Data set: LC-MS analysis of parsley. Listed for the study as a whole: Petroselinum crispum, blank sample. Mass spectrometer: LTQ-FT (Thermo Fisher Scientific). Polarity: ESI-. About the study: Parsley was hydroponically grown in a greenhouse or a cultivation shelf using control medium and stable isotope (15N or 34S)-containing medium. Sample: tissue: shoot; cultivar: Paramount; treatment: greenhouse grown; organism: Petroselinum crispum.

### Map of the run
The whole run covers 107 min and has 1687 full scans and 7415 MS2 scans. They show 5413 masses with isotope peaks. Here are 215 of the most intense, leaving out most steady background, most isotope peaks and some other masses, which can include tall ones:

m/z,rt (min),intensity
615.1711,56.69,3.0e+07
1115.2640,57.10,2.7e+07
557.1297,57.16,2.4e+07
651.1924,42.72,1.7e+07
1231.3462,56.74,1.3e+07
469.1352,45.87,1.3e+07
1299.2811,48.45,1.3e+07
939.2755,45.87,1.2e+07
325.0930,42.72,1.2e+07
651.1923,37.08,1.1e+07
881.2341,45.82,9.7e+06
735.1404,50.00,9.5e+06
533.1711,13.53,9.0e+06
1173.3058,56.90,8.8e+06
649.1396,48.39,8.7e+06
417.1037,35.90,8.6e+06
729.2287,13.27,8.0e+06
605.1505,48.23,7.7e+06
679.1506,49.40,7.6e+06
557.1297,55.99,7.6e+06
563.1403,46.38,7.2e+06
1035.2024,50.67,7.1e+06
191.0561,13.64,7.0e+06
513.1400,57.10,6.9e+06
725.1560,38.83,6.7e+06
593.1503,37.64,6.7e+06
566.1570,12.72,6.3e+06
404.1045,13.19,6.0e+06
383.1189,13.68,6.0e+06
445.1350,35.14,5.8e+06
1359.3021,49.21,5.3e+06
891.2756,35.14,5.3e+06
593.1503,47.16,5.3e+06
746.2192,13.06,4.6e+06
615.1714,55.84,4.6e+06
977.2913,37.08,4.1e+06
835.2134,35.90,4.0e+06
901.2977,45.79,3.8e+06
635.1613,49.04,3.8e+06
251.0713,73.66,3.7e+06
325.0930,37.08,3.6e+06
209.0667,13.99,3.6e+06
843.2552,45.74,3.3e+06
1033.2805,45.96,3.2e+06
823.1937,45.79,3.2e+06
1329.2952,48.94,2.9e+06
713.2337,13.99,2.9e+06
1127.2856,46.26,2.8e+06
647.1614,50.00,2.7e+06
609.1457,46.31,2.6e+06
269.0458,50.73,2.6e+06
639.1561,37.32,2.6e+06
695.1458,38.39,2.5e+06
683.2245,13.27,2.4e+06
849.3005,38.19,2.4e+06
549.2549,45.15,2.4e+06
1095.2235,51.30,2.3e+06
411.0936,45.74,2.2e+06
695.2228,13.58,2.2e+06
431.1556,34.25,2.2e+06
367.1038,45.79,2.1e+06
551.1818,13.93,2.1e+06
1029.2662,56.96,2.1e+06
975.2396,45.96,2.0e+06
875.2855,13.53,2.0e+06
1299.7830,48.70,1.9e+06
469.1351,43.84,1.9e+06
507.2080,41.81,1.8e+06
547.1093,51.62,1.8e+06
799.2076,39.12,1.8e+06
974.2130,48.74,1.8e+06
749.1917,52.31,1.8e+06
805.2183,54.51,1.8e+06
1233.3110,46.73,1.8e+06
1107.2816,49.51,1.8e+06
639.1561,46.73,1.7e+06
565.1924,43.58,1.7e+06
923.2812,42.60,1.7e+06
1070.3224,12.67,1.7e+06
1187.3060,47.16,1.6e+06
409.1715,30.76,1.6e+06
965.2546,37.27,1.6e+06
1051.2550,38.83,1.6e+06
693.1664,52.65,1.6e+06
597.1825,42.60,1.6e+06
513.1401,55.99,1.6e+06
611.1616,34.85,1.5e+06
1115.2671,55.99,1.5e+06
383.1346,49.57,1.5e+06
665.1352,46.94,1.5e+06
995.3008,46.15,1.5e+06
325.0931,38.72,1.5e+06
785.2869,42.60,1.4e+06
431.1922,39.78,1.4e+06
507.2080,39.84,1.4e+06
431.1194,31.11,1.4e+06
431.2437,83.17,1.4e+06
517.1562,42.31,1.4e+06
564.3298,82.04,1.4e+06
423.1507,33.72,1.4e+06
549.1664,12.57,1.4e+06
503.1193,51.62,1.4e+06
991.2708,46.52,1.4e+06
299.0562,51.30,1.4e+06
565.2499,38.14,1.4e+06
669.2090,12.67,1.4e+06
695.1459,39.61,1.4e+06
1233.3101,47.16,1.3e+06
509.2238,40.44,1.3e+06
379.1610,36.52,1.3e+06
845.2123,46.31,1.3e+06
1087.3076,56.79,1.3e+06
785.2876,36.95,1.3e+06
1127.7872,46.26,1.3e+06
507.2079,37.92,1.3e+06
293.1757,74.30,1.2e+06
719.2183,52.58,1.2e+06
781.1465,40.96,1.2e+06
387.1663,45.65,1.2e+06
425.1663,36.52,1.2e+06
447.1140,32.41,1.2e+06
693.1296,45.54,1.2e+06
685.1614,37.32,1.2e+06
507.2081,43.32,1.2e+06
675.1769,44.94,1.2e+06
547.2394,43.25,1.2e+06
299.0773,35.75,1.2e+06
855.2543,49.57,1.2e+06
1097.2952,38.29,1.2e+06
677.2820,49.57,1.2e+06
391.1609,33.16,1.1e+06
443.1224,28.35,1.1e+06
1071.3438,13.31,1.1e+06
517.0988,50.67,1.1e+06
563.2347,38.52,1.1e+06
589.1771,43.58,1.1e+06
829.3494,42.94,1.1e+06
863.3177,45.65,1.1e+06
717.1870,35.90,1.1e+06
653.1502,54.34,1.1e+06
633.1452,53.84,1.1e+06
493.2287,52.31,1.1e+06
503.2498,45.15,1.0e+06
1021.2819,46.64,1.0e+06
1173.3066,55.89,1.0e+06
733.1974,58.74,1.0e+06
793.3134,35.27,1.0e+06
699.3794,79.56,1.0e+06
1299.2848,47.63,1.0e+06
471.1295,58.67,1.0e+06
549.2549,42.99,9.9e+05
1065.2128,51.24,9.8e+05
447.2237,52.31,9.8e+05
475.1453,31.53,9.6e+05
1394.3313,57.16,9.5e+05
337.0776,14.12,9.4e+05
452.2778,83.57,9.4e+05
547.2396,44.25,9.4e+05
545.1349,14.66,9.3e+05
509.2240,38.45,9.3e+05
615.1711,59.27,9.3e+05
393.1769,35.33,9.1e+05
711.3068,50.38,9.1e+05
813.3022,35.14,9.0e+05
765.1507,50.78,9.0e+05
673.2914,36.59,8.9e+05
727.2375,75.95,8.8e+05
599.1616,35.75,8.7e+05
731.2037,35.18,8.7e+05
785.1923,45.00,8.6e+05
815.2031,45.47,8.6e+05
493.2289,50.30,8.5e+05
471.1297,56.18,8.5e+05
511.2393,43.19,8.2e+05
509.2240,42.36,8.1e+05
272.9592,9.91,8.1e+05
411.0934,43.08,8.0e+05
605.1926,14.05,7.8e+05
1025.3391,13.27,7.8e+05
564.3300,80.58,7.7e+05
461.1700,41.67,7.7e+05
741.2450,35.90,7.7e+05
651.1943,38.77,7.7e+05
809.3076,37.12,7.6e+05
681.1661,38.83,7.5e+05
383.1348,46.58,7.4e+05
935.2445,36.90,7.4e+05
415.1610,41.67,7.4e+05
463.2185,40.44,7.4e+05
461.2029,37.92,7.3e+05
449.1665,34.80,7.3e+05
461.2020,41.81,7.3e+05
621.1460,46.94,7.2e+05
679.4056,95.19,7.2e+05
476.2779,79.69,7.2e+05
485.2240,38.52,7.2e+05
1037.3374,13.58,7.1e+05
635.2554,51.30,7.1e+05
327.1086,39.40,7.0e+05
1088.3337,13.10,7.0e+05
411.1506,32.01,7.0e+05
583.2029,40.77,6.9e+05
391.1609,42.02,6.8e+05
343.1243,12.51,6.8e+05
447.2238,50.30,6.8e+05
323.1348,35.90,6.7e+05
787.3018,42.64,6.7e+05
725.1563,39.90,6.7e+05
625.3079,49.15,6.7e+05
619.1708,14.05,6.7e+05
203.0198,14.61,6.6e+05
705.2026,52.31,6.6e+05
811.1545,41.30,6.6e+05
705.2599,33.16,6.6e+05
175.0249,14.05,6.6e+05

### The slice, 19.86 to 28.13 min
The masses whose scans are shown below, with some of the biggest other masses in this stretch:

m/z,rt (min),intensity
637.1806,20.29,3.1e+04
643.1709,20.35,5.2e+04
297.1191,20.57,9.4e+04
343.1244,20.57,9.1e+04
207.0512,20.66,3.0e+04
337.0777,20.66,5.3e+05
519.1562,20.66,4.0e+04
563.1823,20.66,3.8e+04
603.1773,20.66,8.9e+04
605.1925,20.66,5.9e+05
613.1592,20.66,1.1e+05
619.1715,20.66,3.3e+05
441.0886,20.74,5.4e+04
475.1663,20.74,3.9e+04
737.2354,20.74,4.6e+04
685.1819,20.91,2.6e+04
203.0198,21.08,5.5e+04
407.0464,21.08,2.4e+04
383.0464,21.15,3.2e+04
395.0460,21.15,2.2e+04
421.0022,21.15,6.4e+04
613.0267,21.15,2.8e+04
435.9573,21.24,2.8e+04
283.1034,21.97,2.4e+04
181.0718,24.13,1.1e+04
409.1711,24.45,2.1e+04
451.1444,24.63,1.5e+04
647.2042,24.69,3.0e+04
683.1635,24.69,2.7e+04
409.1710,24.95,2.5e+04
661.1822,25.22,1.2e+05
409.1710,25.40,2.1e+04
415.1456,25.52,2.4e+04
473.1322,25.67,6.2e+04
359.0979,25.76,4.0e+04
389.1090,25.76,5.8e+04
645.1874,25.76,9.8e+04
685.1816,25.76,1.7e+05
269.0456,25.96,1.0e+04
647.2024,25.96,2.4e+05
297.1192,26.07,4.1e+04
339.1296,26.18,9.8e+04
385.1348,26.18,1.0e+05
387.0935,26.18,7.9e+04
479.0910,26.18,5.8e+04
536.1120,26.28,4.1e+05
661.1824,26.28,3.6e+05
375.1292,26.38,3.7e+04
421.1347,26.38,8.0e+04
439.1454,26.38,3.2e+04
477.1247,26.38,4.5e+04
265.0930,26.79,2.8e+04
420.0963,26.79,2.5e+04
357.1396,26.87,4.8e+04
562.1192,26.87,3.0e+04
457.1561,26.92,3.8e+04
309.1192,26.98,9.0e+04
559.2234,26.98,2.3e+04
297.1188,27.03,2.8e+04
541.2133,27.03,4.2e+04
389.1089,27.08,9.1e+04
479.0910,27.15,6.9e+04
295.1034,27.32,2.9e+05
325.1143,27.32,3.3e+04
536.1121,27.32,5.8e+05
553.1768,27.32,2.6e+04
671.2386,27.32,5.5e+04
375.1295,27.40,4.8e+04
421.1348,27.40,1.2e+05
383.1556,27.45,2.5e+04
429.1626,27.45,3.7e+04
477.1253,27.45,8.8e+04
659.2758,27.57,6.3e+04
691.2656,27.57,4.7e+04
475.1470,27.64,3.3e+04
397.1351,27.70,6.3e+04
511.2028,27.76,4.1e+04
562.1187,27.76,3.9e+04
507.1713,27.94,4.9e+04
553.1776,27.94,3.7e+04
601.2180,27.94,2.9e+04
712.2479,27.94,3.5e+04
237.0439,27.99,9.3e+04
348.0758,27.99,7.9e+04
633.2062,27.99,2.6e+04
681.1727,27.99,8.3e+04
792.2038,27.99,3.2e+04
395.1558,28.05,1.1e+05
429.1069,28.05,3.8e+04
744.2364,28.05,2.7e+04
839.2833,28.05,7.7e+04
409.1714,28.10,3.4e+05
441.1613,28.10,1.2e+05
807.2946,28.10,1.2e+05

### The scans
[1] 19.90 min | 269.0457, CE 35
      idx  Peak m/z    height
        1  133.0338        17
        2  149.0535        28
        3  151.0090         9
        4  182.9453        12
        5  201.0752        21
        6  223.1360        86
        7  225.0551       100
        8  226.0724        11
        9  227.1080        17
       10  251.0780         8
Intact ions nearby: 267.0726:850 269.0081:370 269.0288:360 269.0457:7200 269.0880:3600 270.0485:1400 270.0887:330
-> Tentative composition C15H9O5-. Some main peaks are unassigned, so the spectrum may be mixed.

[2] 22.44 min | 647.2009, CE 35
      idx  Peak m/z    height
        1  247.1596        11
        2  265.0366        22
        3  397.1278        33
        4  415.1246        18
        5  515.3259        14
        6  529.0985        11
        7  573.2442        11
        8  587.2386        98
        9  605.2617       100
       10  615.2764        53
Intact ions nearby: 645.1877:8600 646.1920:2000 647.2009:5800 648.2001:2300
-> Tentative composition C24H39O20-. A better scan would help confirm this. Some main peaks are unassigned, so the spectrum may be mixed.

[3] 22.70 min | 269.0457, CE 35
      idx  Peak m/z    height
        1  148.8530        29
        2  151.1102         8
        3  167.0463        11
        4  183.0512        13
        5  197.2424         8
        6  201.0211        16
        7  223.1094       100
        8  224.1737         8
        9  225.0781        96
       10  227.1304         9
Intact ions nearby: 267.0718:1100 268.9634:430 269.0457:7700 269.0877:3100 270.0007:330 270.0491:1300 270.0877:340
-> Tentative composition C15H9O5-. A better scan would help confirm this. Some main peaks are unassigned, so the spectrum may be mixed.

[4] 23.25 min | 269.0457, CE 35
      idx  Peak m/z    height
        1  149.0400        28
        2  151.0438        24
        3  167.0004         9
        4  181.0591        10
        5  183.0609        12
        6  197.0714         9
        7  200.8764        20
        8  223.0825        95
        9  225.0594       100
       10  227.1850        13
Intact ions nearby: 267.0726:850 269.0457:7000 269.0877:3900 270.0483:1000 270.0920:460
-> Tentative composition C15H9O5-. Some main peaks are unassigned, so the spectrum may be mixed.

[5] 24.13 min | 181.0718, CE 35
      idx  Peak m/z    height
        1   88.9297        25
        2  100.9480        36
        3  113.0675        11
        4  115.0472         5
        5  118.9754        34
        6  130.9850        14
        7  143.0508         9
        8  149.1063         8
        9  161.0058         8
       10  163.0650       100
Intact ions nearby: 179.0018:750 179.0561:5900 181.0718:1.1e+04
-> Likely formula C6H14O6 ([M-H]-, ion C6H13O6-). Some main peaks are unassigned, so the spectrum may be mixed.

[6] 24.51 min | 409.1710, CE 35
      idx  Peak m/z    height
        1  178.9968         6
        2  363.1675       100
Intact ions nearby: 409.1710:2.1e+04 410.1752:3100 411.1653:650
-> Composition C17H29O11-; not identified further. Confidence 0.91.
Peak assignments:
- 363.1675 = C16H27O9-

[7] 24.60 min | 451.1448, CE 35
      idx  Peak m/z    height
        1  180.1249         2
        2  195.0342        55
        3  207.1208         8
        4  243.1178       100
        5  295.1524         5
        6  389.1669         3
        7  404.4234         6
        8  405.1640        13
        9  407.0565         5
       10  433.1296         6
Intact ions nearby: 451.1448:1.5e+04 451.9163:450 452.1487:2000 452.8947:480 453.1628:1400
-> Formula candidates: C23H23N4O4S- 0.22. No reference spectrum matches.

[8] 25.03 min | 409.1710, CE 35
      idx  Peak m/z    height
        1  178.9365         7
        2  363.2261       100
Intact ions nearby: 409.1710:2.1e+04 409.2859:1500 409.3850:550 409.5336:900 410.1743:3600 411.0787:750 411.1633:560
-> Composition C17H29O11-; not identified further. A better scan would help confirm this. Some main peaks are unassigned, so the spectrum may be mixed.

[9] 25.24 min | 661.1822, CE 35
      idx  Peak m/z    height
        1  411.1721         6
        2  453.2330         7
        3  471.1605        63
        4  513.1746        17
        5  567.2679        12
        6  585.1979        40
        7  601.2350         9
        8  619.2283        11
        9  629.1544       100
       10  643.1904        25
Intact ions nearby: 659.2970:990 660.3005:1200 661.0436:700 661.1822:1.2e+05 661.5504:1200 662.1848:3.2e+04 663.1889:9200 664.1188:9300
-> Tentative composition C22H36F3O19-. Another ion of the same compound would help confirm this.

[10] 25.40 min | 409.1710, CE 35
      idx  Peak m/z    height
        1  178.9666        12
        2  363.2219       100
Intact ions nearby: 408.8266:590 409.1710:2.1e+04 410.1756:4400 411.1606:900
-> Composition C17H29O11-; not identified further. A better scan would help confirm this. Some main peaks are unassigned, so the spectrum may be mixed.

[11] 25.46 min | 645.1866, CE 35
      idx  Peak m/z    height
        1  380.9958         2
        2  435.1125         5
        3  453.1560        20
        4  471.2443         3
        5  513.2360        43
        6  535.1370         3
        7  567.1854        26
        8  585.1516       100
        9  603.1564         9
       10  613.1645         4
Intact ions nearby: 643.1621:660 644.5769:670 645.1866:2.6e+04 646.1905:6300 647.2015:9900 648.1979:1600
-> C32H32F3N2O7S- fits the precursor's mass; [M-H]- of C32H33F3N2O7S. Structure not assigned.
Peak assignments:
- 513.2360 = C29H32F3N2O3-
- 567.1854 = C31H32FO7S-
- 585.1516 = C29H27F2N2O7S-

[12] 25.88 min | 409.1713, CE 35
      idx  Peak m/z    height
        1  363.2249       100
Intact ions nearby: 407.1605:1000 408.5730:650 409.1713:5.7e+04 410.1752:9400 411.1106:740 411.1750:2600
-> Tentative composition C17H29O11-. A better scan would help confirm this. Some main peaks are unassigned, so the spectrum may be mixed.

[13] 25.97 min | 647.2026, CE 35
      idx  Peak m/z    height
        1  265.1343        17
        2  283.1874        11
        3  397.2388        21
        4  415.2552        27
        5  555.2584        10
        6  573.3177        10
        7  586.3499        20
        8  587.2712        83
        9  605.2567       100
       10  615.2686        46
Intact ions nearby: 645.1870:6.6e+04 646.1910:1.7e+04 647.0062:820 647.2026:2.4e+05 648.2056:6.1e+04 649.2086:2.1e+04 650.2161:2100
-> Tentative composition C24H39O20-. A better scan would help confirm this. Some main peaks are unassigned, so the spectrum may be mixed.

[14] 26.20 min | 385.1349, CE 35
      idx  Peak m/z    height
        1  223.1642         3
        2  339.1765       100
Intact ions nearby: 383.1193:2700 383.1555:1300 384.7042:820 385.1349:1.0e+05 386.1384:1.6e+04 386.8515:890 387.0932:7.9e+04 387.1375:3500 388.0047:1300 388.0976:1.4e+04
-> Tentative composition C14H25O12-. A better scan would help confirm this. Some main peaks are unassigned, so the spectrum may be mixed.

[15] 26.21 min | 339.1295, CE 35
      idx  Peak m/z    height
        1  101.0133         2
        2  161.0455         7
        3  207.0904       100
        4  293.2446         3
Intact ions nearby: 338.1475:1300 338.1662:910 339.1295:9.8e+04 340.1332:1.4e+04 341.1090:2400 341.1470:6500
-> Tentative composition C13H23O10-. Another ion of the same compound would help confirm this. Some main peaks are unassigned, so the spectrum may be mixed.

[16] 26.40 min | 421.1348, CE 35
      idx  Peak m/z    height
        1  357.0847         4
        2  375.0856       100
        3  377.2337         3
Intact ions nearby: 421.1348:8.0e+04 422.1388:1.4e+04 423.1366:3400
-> Composition C17H25O12-; not identified further. A better scan would help confirm this. Some main peaks are unassigned, so the spectrum may be mixed.

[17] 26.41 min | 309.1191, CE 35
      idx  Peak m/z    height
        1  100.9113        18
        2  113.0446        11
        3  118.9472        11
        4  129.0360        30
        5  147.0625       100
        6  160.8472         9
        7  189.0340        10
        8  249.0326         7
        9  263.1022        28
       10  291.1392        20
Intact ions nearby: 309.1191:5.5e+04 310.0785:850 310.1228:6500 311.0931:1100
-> Tentative composition C12H21O9-. A better scan would help confirm this. Some main peaks are unassigned, so the spectrum may be mixed.

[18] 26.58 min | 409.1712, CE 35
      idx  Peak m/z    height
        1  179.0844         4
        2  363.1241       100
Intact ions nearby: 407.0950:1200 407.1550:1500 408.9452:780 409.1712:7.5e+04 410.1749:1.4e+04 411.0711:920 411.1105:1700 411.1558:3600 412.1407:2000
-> Tentative composition C17H29O11-. A better scan would help confirm this. Some main peaks are unassigned, so the spectrum may be mixed.

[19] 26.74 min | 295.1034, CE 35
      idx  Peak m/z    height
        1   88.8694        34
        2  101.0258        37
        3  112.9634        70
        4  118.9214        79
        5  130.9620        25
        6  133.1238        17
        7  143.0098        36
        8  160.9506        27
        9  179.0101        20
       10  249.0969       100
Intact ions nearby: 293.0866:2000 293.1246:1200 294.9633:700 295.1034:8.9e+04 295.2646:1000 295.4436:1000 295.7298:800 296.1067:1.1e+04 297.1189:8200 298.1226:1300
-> Tentative composition C11H19O9-. Some main peaks are unassigned, so the spectrum may be mixed.

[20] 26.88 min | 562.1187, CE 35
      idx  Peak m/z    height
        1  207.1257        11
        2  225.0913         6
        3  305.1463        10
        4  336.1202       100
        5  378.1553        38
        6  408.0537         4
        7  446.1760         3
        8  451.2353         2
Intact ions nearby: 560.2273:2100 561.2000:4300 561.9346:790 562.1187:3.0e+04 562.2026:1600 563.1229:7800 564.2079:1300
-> Formula candidates: C17H30N3O14P2- 0.39. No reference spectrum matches.

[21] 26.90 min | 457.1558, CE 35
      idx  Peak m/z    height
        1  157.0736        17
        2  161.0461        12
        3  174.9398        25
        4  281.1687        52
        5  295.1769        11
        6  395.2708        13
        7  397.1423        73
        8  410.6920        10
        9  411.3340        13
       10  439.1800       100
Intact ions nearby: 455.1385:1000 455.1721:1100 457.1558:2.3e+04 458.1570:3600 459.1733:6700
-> Tentative composition C17H29O14-. Some main peaks are unassigned, so the spectrum may be mixed.

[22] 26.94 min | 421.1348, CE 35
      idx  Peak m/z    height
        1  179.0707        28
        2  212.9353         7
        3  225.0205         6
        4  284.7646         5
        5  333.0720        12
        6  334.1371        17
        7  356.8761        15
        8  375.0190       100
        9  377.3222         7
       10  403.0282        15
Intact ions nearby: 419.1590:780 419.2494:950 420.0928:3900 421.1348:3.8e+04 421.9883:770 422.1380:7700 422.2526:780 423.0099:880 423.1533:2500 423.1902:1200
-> Tentative composition C17H25O12-. Some main peaks are unassigned, so the spectrum may be mixed.

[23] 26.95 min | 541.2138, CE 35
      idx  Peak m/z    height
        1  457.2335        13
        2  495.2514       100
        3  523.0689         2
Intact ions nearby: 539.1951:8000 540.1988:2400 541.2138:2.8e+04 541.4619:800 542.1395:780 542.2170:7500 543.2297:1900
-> Tentative composition C22H37O15-. A better scan would help confirm this. Some main peaks are unassigned, so the spectrum may be mixed.

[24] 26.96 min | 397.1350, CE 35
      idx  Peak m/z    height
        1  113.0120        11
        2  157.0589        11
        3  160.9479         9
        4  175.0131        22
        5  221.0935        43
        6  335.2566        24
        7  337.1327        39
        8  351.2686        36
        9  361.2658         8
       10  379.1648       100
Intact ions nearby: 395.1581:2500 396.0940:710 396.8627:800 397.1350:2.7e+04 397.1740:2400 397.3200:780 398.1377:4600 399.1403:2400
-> Tentative composition C15H25O12-. Another ion of the same compound would help confirm this. Some main peaks are unassigned, so the spectrum may be mixed.

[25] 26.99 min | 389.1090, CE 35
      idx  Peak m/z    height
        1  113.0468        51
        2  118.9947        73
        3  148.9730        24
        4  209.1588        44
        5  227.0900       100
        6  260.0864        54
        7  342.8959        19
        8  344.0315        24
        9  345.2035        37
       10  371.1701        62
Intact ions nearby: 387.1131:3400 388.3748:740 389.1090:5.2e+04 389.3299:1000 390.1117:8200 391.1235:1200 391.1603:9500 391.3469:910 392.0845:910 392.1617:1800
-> No formula scored well. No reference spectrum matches.

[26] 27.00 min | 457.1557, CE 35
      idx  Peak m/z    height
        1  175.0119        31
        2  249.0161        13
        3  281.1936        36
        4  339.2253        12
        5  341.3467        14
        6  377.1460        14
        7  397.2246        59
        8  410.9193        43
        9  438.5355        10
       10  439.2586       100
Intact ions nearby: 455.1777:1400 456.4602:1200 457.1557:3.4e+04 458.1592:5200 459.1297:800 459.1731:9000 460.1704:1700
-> Tentative composition C17H29O14-. A better scan would help confirm this. Some main peaks are unassigned, so the spectrum may be mixed.

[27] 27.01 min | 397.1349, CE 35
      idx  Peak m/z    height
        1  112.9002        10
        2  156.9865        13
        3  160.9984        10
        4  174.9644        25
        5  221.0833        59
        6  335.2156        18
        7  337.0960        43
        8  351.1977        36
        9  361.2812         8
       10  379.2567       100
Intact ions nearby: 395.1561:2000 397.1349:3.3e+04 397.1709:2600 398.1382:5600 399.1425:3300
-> Tentative composition C15H25O12-. Another ion of the same compound would help confirm this. Some main peaks are unassigned, so the spectrum may be mixed.

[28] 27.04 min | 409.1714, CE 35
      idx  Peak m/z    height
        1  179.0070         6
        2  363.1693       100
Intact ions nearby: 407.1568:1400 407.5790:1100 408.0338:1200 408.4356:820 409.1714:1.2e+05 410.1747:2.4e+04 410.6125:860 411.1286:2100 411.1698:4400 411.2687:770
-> Tentative composition C17H29O11-.

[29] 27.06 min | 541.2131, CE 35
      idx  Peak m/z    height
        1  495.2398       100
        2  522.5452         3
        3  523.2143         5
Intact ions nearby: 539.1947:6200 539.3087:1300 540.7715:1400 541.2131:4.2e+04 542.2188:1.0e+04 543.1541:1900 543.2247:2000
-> Formula candidates: C30H32F3N2O2S- 0.52. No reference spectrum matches.

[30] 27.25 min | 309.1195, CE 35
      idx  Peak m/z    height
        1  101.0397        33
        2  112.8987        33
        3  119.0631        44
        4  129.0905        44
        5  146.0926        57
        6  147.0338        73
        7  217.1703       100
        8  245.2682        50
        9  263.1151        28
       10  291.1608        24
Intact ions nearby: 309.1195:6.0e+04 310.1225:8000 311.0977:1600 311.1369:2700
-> Neutral losses: CH2O2 to 263.1151. No formula scored well. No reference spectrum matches.

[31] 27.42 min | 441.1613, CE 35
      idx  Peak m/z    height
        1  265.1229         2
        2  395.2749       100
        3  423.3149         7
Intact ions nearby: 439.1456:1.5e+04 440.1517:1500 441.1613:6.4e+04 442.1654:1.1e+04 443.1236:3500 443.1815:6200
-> Tentative composition C17H29O13-. A better scan would help confirm this. Some main peaks are unassigned, so the spectrum may be mixed.

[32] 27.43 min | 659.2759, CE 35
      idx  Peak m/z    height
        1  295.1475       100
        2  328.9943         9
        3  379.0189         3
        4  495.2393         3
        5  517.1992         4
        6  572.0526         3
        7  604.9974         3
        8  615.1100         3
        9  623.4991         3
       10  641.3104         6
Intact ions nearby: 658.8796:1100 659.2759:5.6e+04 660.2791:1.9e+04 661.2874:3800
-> Formula candidates: C38H41F2N2O4S- 0.45. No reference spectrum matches.

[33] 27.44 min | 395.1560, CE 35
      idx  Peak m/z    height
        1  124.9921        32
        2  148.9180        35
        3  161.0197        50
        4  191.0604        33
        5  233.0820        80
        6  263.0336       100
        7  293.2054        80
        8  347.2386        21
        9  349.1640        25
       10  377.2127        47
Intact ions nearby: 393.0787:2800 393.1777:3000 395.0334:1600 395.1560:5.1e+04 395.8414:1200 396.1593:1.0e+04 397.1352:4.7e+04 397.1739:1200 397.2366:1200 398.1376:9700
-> Tentative composition C16H27O11-. Another ion of the same compound would help confirm this. Some main peaks are unassigned, so the spectrum may be mixed.

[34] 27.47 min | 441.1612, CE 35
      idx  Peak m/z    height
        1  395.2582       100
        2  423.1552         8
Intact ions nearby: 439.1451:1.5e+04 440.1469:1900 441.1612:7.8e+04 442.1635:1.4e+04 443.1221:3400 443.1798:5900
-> Tentative composition C17H29O13-. A better scan would help confirm this. Some main peaks are unassigned, so the spectrum may be mixed.

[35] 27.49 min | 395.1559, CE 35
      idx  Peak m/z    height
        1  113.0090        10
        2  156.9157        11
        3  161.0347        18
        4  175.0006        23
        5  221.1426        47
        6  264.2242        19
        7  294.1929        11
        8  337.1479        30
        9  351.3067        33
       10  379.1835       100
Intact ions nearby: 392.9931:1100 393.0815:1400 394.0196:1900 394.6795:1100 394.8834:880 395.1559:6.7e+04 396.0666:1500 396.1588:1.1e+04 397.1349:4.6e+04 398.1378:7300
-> Tentative composition C16H27O11-. Another ion of the same compound would help confirm this. Some main peaks are unassigned, so the spectrum may be mixed.

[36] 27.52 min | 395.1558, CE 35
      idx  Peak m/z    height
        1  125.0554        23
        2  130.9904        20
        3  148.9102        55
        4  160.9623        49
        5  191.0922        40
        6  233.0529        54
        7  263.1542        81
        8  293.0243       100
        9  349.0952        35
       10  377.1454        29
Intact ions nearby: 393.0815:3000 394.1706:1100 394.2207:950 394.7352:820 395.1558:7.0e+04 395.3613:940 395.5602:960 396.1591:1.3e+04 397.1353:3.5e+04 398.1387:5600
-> Tentative composition C16H27O11-. Another ion of the same compound would help confirm this. Some main peaks are unassigned, so the spectrum may be mixed.

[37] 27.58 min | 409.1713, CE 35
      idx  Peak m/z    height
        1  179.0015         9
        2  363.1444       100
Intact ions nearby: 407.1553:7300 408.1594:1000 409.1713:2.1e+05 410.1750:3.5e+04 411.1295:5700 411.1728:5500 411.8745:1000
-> Composition C17H29O11-; not identified further. A better scan would help confirm this. Some main peaks are unassigned, so the spectrum may be mixed.

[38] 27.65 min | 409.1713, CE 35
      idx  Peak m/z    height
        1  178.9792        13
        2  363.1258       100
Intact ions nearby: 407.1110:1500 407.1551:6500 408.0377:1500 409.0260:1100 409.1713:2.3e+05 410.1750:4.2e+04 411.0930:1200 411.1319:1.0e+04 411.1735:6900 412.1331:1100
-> Composition C17H29O11-; not identified further. A better scan would help confirm this. Some main peaks are unassigned, so the spectrum may be mixed.

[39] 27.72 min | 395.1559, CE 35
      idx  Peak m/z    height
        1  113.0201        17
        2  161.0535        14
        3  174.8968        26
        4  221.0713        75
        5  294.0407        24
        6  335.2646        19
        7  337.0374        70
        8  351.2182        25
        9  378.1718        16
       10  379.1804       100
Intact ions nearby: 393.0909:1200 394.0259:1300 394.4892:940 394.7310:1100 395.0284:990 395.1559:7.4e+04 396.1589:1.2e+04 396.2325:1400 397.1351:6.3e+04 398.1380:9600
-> Tentative composition C16H27O11-. Some main peaks are unassigned, so the spectrum may be mixed.

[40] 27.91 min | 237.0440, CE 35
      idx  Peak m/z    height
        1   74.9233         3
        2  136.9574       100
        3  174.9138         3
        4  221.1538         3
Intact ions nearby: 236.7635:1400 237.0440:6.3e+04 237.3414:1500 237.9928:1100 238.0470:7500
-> Reads as inorganic or metal-containing ion. Confidence 0.65.

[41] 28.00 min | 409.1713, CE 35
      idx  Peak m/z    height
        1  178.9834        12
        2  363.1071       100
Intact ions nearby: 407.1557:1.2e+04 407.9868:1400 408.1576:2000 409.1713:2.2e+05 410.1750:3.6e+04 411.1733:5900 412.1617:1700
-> Composition C17H29O11-; not identified further. A better scan would help confirm this. Some main peaks are unassigned, so the spectrum may be mixed.

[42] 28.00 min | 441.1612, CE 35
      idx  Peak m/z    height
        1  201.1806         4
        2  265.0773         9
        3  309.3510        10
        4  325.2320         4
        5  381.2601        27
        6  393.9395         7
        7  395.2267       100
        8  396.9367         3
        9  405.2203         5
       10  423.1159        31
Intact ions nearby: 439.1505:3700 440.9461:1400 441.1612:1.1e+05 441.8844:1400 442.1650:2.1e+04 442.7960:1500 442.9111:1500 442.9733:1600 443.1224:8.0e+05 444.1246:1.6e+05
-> Tentative composition C17H29O13-. Another ion of the same compound would help confirm this. Some main peaks are unassigned, so the spectrum may be mixed.

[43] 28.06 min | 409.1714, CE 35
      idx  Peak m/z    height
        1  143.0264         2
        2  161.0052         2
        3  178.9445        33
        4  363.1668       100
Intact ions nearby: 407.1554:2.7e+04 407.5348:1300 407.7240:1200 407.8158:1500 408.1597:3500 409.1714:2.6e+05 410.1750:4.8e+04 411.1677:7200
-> Composition C17H29O11-; not identified further. Confidence 0.97.
Peak assignments:
- 363.1668 = C16H27O9-

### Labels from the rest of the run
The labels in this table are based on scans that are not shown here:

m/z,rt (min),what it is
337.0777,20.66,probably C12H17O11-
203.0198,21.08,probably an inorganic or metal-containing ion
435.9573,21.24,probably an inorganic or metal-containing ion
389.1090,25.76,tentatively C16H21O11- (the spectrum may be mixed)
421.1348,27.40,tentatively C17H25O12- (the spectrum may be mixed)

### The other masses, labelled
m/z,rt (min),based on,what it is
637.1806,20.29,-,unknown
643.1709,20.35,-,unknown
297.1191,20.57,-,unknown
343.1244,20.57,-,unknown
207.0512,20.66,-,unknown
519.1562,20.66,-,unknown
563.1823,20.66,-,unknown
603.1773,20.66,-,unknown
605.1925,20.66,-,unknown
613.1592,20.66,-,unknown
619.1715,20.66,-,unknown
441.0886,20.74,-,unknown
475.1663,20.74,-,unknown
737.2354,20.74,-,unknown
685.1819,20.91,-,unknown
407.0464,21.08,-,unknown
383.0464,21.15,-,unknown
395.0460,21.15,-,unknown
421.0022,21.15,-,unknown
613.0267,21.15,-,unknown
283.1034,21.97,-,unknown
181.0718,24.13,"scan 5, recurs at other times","probably C6H14O6 [M-H]- (the spectrum may be mixed) (perhaps background, or a peak's tail)"
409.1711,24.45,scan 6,C17H29O11-
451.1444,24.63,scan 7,unknown
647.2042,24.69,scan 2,tentatively C24H39O20- (the spectrum may be mixed)
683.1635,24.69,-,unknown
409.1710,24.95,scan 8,probably C17H29O11- (the spectrum may be mixed)
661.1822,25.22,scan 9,tentatively C22H36F3O19-
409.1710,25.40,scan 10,probably C17H29O11- (the spectrum may be mixed)
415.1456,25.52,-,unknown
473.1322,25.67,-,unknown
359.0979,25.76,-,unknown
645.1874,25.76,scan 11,probably C32H33F3N2O7S [M-H]-
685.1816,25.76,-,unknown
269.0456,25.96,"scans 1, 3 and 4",tentatively C15H9O5- (the spectrum may be mixed)
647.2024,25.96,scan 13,tentatively C24H39O20- (the spectrum may be mixed)
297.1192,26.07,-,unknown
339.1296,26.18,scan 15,tentatively C13H23O10- (the spectrum may be mixed)
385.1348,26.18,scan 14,tentatively C14H25O12- (the spectrum may be mixed)
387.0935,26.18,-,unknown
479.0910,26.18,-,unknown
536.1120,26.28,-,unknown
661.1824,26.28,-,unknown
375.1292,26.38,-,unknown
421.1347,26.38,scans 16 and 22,probably C17H25O12- (the spectrum may be mixed)
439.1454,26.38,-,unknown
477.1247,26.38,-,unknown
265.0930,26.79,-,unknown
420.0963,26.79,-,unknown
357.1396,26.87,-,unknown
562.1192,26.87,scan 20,unknown
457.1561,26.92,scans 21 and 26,tentatively C17H29O14- (the spectrum may be mixed)
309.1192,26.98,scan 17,tentatively C12H21O9- (the spectrum may be mixed)
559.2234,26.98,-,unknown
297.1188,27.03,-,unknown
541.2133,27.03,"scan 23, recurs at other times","tentatively C22H37O15- (the spectrum may be mixed) (perhaps background, or a peak's tail)"
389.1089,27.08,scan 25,unknown
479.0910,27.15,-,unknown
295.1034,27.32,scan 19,tentatively C11H19O9- (the spectrum may be mixed)
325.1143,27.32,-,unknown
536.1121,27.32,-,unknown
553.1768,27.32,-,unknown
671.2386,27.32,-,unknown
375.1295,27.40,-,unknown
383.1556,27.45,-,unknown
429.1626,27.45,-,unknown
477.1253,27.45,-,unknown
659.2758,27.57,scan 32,unknown
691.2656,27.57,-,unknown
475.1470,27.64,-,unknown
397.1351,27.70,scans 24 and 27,tentatively C15H25O12- (the spectrum may be mixed)
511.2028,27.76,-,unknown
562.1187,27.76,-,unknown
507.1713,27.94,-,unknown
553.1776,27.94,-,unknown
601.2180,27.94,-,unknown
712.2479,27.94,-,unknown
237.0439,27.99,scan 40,probably an inorganic or metal-containing ion
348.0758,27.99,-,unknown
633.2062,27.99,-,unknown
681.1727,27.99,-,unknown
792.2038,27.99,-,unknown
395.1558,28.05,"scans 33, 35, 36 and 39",tentatively C16H27O11- (the spectrum may be mixed)
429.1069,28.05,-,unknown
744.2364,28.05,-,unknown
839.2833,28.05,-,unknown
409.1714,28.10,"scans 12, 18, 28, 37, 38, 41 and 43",tentatively C17H29O11- (the spectrum may be mixed)
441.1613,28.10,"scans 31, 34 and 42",tentatively C17H29O13- (the spectrum may be mixed)
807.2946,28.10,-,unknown